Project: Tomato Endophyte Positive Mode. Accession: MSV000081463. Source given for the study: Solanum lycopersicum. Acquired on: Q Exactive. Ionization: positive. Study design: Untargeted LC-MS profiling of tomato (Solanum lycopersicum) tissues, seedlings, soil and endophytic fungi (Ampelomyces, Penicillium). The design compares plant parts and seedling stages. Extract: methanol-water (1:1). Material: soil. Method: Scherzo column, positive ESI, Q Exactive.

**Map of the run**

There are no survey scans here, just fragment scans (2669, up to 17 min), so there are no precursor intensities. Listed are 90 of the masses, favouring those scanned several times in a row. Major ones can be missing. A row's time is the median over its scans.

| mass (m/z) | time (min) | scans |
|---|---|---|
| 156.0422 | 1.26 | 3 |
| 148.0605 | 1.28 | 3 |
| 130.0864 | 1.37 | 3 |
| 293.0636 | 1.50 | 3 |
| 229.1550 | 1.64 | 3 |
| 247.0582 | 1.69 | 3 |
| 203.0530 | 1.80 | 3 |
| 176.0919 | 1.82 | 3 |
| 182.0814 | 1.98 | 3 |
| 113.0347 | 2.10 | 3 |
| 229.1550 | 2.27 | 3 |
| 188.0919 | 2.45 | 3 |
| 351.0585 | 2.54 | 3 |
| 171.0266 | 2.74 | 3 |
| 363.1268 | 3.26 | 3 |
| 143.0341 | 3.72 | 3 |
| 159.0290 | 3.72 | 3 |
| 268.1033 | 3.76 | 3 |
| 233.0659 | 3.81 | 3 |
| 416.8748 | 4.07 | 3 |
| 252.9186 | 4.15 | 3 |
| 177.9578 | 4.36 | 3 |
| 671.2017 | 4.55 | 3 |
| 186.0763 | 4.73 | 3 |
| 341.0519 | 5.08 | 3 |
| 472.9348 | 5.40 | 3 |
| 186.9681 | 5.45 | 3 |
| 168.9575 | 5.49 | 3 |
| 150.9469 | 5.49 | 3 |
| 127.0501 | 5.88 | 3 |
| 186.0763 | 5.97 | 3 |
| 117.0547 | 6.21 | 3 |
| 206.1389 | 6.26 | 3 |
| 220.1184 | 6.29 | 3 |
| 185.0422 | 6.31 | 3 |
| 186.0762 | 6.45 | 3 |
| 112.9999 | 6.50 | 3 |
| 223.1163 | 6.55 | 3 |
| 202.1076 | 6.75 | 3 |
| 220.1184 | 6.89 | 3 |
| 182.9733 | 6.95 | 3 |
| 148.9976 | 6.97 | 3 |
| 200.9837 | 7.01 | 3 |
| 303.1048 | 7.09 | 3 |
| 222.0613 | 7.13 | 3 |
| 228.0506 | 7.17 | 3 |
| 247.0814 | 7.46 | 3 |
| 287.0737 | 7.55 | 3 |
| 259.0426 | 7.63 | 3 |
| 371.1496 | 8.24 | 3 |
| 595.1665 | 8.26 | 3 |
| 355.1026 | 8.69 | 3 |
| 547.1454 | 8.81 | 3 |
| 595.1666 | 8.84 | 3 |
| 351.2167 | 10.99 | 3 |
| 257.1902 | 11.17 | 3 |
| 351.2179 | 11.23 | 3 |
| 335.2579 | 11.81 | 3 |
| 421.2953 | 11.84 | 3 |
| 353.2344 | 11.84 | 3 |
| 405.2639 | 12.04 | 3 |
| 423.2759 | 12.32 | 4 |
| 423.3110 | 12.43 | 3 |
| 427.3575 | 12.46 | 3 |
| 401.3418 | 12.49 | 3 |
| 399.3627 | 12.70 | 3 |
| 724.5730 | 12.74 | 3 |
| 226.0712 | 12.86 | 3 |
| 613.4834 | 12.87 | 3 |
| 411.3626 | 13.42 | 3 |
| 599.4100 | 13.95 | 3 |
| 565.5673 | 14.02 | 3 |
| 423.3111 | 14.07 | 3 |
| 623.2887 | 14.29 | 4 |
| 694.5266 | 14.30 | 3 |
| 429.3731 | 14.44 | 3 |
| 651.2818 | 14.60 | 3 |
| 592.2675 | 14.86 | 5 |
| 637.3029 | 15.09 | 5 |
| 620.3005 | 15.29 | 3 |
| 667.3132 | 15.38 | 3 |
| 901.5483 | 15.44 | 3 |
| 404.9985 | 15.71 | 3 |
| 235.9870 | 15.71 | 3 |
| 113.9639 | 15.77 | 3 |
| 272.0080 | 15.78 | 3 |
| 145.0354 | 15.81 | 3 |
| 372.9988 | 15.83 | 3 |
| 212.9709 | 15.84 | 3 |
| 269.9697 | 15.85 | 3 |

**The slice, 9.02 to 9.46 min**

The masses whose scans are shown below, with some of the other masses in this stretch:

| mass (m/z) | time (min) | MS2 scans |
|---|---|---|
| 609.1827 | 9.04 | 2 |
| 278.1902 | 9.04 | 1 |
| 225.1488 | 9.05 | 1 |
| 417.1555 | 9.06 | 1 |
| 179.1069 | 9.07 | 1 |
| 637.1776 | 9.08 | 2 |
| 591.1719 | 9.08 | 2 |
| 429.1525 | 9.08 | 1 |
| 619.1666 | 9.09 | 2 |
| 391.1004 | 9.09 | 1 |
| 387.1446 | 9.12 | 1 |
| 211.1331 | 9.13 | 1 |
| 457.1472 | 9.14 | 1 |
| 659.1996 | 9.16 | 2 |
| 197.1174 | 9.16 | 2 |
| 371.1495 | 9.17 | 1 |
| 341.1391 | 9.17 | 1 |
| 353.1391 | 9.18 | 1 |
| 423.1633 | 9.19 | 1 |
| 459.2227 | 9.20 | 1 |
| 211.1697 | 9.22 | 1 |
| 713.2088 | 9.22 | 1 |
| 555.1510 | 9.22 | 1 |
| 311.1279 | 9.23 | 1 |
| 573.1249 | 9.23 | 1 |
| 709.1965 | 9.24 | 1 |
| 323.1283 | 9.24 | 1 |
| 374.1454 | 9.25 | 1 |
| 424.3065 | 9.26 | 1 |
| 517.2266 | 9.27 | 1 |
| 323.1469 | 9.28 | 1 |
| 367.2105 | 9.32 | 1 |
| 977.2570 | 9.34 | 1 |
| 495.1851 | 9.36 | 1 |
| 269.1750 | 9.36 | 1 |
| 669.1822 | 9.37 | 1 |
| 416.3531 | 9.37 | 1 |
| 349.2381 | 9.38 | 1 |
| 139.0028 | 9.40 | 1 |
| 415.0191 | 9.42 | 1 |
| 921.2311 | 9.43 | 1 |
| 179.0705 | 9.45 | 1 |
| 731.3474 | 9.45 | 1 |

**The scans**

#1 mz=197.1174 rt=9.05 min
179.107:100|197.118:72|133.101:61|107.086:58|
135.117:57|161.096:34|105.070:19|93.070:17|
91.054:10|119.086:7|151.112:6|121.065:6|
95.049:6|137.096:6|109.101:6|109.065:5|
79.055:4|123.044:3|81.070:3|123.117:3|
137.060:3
Loliolide, C11H16O3, [M+H]+, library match (level 2). SMILES CC1(C)CC(O)CC2(C)OC(=O)C=C12.
Fragment ions:
- 197.118 precursor
- 179.107 C11H15O2+ (loss of H2O)
- 161.096 C11H13O+ (loss of 2 H2O)
- 151.112 C10H15O+ (loss of CH2O2)
- 137.096 C9H13O+ (loss of C2H4O2)
- 137.060 C8H9O2+ (loss of C3H8O)
- 135.117 C10H15+ (loss of CH2O3)
- 133.101 C10H13+ (loss of CH2O2 + H2O)
- 123.117 C9H15+ (loss of C2H2O3)
- 123.044 C7H7O2+ (loss of C4H10O)
- 121.065 C8H9O+ (loss of C3H8O2)
- 119.086 C9H11+ (loss of C2H6O3)
- 109.101 C8H13+ (loss of C3H4O3)
- 109.065 C7H9O+ (loss of C4H8O2)
- 107.086 C8H11+ (loss of C3H6O3)
- 105.070 C8H9+ (loss of C3H8O3)
- 95.049 C6H7O+
- 93.070 C7H9+
- 91.054 C7H7+
- 81.070 C6H9+
- 79.055 C6H7+

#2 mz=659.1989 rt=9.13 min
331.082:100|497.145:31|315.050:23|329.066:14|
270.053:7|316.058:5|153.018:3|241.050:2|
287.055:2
Tentative formulas, best first: C32H35O15+, score 0.60. The first would be C32H34O15 as [M+H]+. Assuming C32H35O15+: fragments: 497.145 C26H25O10+, 331.082 C17H15O7+, 329.066 C17H13O7+, 315.050 C16H11O7+. Neutral losses: C6H10O5 to 497.145.

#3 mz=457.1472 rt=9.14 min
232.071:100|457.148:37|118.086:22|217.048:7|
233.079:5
Ion C22H26NaO9+, likely [M+Na]+ of C22H26O9; structure open.
Fragment ions:
- 457.148 precursor
- 233.079 C11H14NaO4+
- 232.071 C11H13NaO4+•
- 217.048 C10H10NaO4+
Chance of each structure for C22H26O9 [M+Na]+:
- COc1cc(C(=O)C(CO)Oc2c(OC)cc(C=CCO)cc2OC)cc(OC)c1O (in silico): 12%
- COc1cc(C(O)C(CO)Oc2c(OC)cc(C=CCO)cc2OC)cc2c1OCO2 (in silico): 5%
- other: 83%

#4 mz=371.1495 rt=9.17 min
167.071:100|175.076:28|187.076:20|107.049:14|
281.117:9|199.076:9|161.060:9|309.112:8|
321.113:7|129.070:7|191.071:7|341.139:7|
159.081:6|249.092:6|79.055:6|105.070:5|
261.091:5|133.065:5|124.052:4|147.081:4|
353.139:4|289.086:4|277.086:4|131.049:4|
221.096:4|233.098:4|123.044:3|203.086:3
Best ion formula, uncertain: C21H23O6+.
Fragment ions:
- 353.139 C21H21O5+ (loss of H2O)
- 341.139 C20H21O5+ (loss of CH2O)
- 321.113 C20H17O4+
- 309.112 C19H17O4+ (loss of C2H6O2)
- 289.086 C19H13O3+
- 281.117 C18H17O3+ (loss of C3H6O3)
- 261.091 C18H13O2+
- 249.092 C17H13O2+
- 199.076 C13H11O2+
- 191.071 C11H11O3+
- 187.076 C12H11O2+
- 175.076 C11H11O2+
- 167.071 C9H11O3+
- 161.060 C10H9O2+
- 159.081 C11H11O+
- 147.081 C10H11O+
- 133.065 C9H9O+
- 129.070 C10H9+
- 107.049 C7H7O+
- 105.070 C8H9+
- 79.055 C6H7+

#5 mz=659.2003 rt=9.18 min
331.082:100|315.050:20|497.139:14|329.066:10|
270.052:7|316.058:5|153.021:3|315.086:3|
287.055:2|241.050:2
Tentative formulas, best first: C36H32N2NaO9+, score 0.26.

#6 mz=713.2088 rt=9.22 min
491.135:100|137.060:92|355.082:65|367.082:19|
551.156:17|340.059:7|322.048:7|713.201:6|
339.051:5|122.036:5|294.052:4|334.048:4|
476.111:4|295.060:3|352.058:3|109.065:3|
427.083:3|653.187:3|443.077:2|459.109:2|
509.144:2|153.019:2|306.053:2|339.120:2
Tentative formulas, best first: C35H37O16+, score 0.84. The first would be C35H36O16 as [M+H]+. Assuming C35H37O16+: peaks explained: 551.156 C29H27O11+, 491.135 C27H23O9+, 367.082 C20H15O7+, 355.082 C19H15O7+, 339.051 C18H11O7+, 137.060 C8H9O2+. Neutral losses: C6H10O5 to 551.156.

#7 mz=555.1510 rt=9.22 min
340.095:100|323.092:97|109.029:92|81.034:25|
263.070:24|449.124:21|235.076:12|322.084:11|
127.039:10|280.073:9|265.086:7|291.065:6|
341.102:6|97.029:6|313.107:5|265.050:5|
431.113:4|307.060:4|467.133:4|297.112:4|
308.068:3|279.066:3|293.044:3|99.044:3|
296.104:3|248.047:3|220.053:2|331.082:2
Tentative formulas, best first: C28H27O12+, score 0.71. The first would be C28H26O12 as [M+H]+. Assuming C28H27O12+: assigned product ions: 449.124 C25H21O8+, 431.113 C25H19O7+, 341.102 C19H17O6+, 323.092 C19H15O5+, 313.107 C18H17O5+, 291.065 C18H11O4+, 265.086 C17H13O3+, 265.050 C16H9O4+, 263.070 C17H11O3+, 235.076 C16H11O2+, 127.039 C6H7O3+, 109.029 C6H5O2+, 97.029 C5H5O2+, 81.034 C5H5O+.

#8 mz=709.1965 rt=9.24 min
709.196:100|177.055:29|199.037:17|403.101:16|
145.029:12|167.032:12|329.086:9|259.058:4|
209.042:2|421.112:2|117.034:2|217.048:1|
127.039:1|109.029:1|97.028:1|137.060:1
Ion C30H38NaO18+, likely [M+Na]+ of C30H38O18; structure open. Likely class: Carboxylic acids and derivatives.
Fragment ions:
- 709.196 precursor
- 403.101 C18H20NaO9+
- 329.086 C12H18NaO9+
- 259.058 C12H12NaO5+
- 217.048 C10H10NaO4+
- 209.042 C8H10NaO5+
- 199.037 C10H8NaO3+
- 177.055 C10H9O3+
- 167.032 C6H8NaO4+
- 145.029 C9H5O2+
- 127.039 C6H7O3+
- 117.034 C8H5O+
- 109.029 C6H5O2+
Chance of each structure for C30H38O18 [M+Na]+:
- COc1cc(C=CC(=O)OC2C(O)C(CO)OC2(COC(C)=O)OC2OC(COC(C)=O)C(O)C(OC(C)=O)C2OC(C)=O)ccc1O: 19%
- COc1cc(C=CC(=O)OCC2OC(COC(C)=O)(OC3OC(COC(C)=O)C(OC(C)=O)C(O)C3OC(C)=O)C(O)C2O)ccc1O: 17%
- other: 64%

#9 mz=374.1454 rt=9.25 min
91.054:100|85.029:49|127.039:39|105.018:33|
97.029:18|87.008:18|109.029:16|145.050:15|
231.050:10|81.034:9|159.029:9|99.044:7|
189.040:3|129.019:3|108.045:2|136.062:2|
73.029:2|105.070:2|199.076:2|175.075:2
Tentatively O=C(O)CC(=O)OCC1OC(OCc2ccccc2)C(O)C(O)C1O or a related isomer (C16H20O9, [M+NH4]+).
Fragment ions:
- 231.050 C9H11O7+
- 159.029 C6H7O5+
- 145.050 C6H9O4+
- 127.039 C6H7O3+
- 109.029 C6H5O2+
- 105.018 C3H5O4+
- 99.044 C5H7O2+
- 97.029 C5H5O2+
- 91.054 C7H7+
- 87.008 C3H3O3+
- 85.029 C4H5O2+
- 81.034 C5H5O+

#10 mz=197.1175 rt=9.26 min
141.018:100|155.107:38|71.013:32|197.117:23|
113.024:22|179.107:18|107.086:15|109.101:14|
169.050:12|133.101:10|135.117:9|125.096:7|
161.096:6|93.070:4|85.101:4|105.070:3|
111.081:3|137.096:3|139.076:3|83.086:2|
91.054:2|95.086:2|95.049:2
Ion formula C11H17O3+; adduct and structure open.
Fragment ions:
- 197.117 precursor
- 179.107 C11H15O2+ (loss of H2O)
- 161.096 C11H13O+ (loss of 2 H2O)
- 155.107 C9H15O2+ (loss of C2H2O)
- 135.117 C10H15+ (loss of CH2O3)
- 133.101 C10H13+ (loss of CH2O2 + H2O)
- 125.096 C8H13O+ (loss of C3H4O2)
- 113.024 C5H5O3+ (loss of C6H12)
- 109.101 C8H13+ (loss of C3H4O3)
- 107.086 C8H11+ (loss of C3H6O3)
- 93.070 C7H9+
- 71.013 C3H3O2+
Chance of each structure for C11H16O3 [M+H]+:
- Loliolide, CC1(C)CC(O)CC2(C)OC(=O)C=C12: 15%
- other: 85%

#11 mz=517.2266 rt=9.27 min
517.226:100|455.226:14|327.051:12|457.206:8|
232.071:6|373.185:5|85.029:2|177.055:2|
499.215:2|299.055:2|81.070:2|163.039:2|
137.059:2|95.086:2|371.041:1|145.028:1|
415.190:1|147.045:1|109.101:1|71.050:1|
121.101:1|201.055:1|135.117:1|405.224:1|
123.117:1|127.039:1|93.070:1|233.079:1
Best ion formula, uncertain: C22H38NaO12+.
Fragment ions:
- 517.226 precursor
- 499.215 C22H36NaO11+ (loss of H2O)
- 457.206 C20H34NaO10+ (loss of C2H4O2)
- 455.226 C21H36NaO9+ (loss of CH2O3)
- 405.224 C21H34NaO6+
- 233.079 C11H14NaO4+
- 201.055 C12H9O3+
- 177.055 C10H9O3+
- 163.039 C9H7O3+
- 147.045 C9H7O2+
- 145.028 C9H5O2+
- 137.059 C8H9O2+
- 135.117 C10H15+
- 127.039 C6H7O3+
- 123.117 C9H15+
- 121.101 C9H13+
- 109.101 C8H13+
- 95.086 C7H11+
- 93.070 C7H9+
- 85.029 C4H5O2+
- 81.070 C6H9+
- 71.050 C4H7O+

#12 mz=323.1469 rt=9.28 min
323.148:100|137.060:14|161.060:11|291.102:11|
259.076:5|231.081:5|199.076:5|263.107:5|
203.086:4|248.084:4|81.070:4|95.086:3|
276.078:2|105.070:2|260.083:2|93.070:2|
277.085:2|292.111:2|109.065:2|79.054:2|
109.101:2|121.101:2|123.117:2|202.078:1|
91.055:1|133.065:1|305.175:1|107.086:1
Ion C15H24NaO6+, likely [M+Na]+ of C15H24O6; structure open. A better scan would help confirm this.
Fragment ions:
- 323.148 precursor
- 199.076 C13H11O2+
- 161.060 C10H9O2+
- 137.060 C8H9O2+
- 133.065 C9H9O+
- 123.117 C9H15+
- 121.101 C9H13+
- 109.101 C8H13+
- 109.065 C7H9O+
- 107.086 C8H11+
- 105.070 C8H9+
- 95.086 C7H11+
- 93.070 C7H9+
- 91.055 C7H7+
- 81.070 C6H9+
- 79.054 C6H7+

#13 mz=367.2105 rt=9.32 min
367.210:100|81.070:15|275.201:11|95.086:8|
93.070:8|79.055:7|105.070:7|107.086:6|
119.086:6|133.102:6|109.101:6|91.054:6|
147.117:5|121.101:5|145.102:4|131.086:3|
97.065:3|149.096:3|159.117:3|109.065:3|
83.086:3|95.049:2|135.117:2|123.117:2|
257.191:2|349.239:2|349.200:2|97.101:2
Best ion formula, uncertain: C20H31O6+.
Fragment ions:
- 367.210 precursor
- 275.201 C18H27O2+ (loss of C2H4O4)
- 257.191 C18H25O+
- 159.117 C12H15+
- 149.096 C10H13O+
- 147.117 C11H15+
- 145.102 C11H13+
- 135.117 C10H15+
- 133.102 C10H13+
- 131.086 C10H11+
- 123.117 C9H15+
- 121.101 C9H13+
- 119.086 C9H11+
- 109.101 C8H13+
- 109.065 C7H9O+
- 107.086 C8H11+
- 105.070 C8H9+
- 97.101 C7H13+
- 97.065 C6H9O+
- 95.086 C7H11+
- 95.049 C6H7O+
- 93.070 C7H9+
- 91.054 C7H7+
- 83.086 C6H11+
- 81.070 C6H9+
- 79.055 C6H7+

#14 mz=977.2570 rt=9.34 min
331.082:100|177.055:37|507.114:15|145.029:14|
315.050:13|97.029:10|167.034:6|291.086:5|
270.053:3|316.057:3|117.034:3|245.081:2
Best ion formula, uncertain: C44H49O25+.
Fragment ions:
- 507.114 C23H23O13+
- 331.082 C17H15O7+
- 315.050 C16H11O7+
- 291.086 C15H15O6+
- 177.055 C10H9O3+
- 167.034 C8H7O4+
- 145.029 C9H5O2+
- 97.029 C5H5O2+

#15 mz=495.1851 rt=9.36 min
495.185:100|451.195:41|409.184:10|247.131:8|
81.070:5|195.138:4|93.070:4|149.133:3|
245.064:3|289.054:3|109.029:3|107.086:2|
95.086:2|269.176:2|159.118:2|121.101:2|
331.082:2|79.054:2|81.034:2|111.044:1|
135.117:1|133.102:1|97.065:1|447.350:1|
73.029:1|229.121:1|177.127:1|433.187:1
Ion C22H32NaO11+, likely [M+Na]+ of C22H32O11; structure open. A better scan would help confirm this.
Fragment ions:
- 495.185 precursor
- 451.195 C21H32NaO9+ (loss of CO2)
- 409.184 C19H30NaO8+ (loss of C3H2O3)
- 289.054 C9H14NaO9+
- 269.176 C15H25O4+
- 247.131 C13H20NaO3+
- 245.064 C8H14NaO7+
- 195.138 C12H19O2+
- 159.118 C12H15+
- 149.133 C11H17+
- 121.101 C9H13+
- 109.029 C6H5O2+
- 107.086 C8H11+
- 95.086 C7H11+
- 93.070 C7H9+
- 81.070 C6H9+

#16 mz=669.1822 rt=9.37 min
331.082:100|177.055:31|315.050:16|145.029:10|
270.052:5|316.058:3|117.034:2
Ion formula C33H33O15+; adduct and structure open.
Fragment ions:
- 331.082 C17H15O7+
- 315.050 C16H11O7+
- 177.055 C10H9O3+
- 145.029 C9H5O2+

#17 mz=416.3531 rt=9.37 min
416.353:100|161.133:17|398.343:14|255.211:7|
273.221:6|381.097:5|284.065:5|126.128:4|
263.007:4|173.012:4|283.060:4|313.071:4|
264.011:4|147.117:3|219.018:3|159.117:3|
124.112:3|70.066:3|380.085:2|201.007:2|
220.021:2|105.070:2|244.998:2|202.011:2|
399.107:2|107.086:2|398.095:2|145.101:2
Tentatively Tomatidine, CC1CCC2(NC1)OC1CC3C4CCC5CC(O)CCC5(C)C4CCC3(C)C1C2C (C27H45NO2, [M+H]+).
Fragment ions:
- 416.353 precursor
- 398.343 C27H44NO+ (loss of H2O)
- 273.221 C19H29O+
- 255.211 C19H27+
- 161.133 C12H17+
- 159.117 C12H15+
- 147.117 C11H15+
- 145.101 C11H13+
- 126.128 C8H16N+
- 124.112 C8H14N+
- 107.086 C8H11+
- 105.070 C8H9+
- 70.066 C4H8N+
Chance of each structure for C27H45NO2 [M+H]+:
- Tomatidine, CC1CCC2(NC1)OC1CC3C4CCC5CC(O)CCC5(C)C4CCC3(C)C1C2C: 56%
- C=C(CN)CCC1OC2CC3C4CCC5CC(O)CCC5(C)C4CCC3(C)C2C1C: 9%
- CC1C2C(CC3C4CCC5CC(O)CCC5(C)C4CCC32C)OC12CCCCN2C: 4%
- other: 31%

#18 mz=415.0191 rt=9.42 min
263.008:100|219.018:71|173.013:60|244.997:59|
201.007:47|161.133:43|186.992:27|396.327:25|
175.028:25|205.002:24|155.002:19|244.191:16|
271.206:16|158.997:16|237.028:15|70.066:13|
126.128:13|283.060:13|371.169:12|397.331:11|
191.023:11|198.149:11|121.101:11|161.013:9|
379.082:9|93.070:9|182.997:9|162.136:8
Likely metal adduct ion.

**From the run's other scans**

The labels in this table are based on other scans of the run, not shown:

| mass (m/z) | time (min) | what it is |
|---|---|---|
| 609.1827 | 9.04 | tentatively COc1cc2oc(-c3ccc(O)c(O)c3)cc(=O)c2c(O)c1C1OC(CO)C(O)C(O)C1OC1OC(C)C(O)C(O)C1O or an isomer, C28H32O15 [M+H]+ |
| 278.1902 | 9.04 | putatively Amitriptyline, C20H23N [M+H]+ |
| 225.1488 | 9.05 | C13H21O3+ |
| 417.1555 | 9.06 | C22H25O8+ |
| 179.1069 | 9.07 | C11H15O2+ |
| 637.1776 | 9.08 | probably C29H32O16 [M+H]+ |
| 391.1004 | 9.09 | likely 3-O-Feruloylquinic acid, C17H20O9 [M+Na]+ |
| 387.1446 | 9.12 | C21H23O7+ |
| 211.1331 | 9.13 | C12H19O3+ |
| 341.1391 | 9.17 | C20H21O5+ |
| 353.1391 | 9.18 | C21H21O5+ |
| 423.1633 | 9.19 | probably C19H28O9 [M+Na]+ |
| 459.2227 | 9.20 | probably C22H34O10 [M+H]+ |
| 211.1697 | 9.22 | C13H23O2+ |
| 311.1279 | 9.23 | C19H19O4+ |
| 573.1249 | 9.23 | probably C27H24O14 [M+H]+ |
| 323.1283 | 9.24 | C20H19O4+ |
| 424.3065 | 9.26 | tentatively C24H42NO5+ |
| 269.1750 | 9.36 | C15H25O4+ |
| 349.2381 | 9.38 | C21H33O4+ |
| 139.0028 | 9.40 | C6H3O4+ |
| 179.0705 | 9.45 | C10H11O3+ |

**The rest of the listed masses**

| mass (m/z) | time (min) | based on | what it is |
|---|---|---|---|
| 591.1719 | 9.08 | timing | probably [M+H-H2O]+ of the molecule that gives 609.1827 (C28H32O15) |
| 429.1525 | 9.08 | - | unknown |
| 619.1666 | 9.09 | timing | probably [M+H-H2O]+ of the molecule that gives 637.1776 (C29H32O16) |
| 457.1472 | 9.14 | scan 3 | probably C22H26O9 [M+Na]+ |
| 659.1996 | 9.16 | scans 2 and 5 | unknown |
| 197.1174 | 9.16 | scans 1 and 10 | putatively Loliolide, C11H16O3 [M+H]+ |
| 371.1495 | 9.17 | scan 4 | tentatively C21H23O6+ |
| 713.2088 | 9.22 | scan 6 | unknown |
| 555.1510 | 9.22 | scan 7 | unknown |
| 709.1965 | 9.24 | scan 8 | probably C30H38O18 [M+Na]+ |
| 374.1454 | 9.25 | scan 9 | tentatively O=C(O)CC(=O)OCC1OC(OCc2ccccc2)C(O)C(O)C1O or an isomer, C16H20O9 [M+NH4]+ |
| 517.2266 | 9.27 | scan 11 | tentatively C22H38NaO12+ |
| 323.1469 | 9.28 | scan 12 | probably C15H24O6 [M+Na]+ |
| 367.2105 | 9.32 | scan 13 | tentatively C20H31O6+ |
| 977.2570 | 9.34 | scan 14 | tentatively C44H49O25+ |
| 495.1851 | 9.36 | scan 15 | probably C22H32O11 [M+Na]+ |
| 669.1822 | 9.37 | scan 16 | C33H33O15+ |
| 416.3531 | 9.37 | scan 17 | tentatively Tomatidine, C27H45NO2 [M+H]+ |
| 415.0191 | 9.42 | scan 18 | probably a metal adduct ion |
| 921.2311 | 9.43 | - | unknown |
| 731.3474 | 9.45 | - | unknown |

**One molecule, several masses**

- At 9.04 min, 2 masses probably come from one molecule, tentatively COc1cc2oc(-c3ccc(O)c(O)c3)cc(=O)c2c(O)c1C1OC(CO)C(O)C(O)C1OC1OC(C)C(O)C(O)C1O or an isomer (C28H32O15): 609.1827 [M+H]+ and 591.1719 [M+H-H2O]+.
- At 9.08 min, 2 masses probably come from one molecule, C29H32O16: 637.1776 [M+H]+ and 619.1666 [M+H-H2O]+.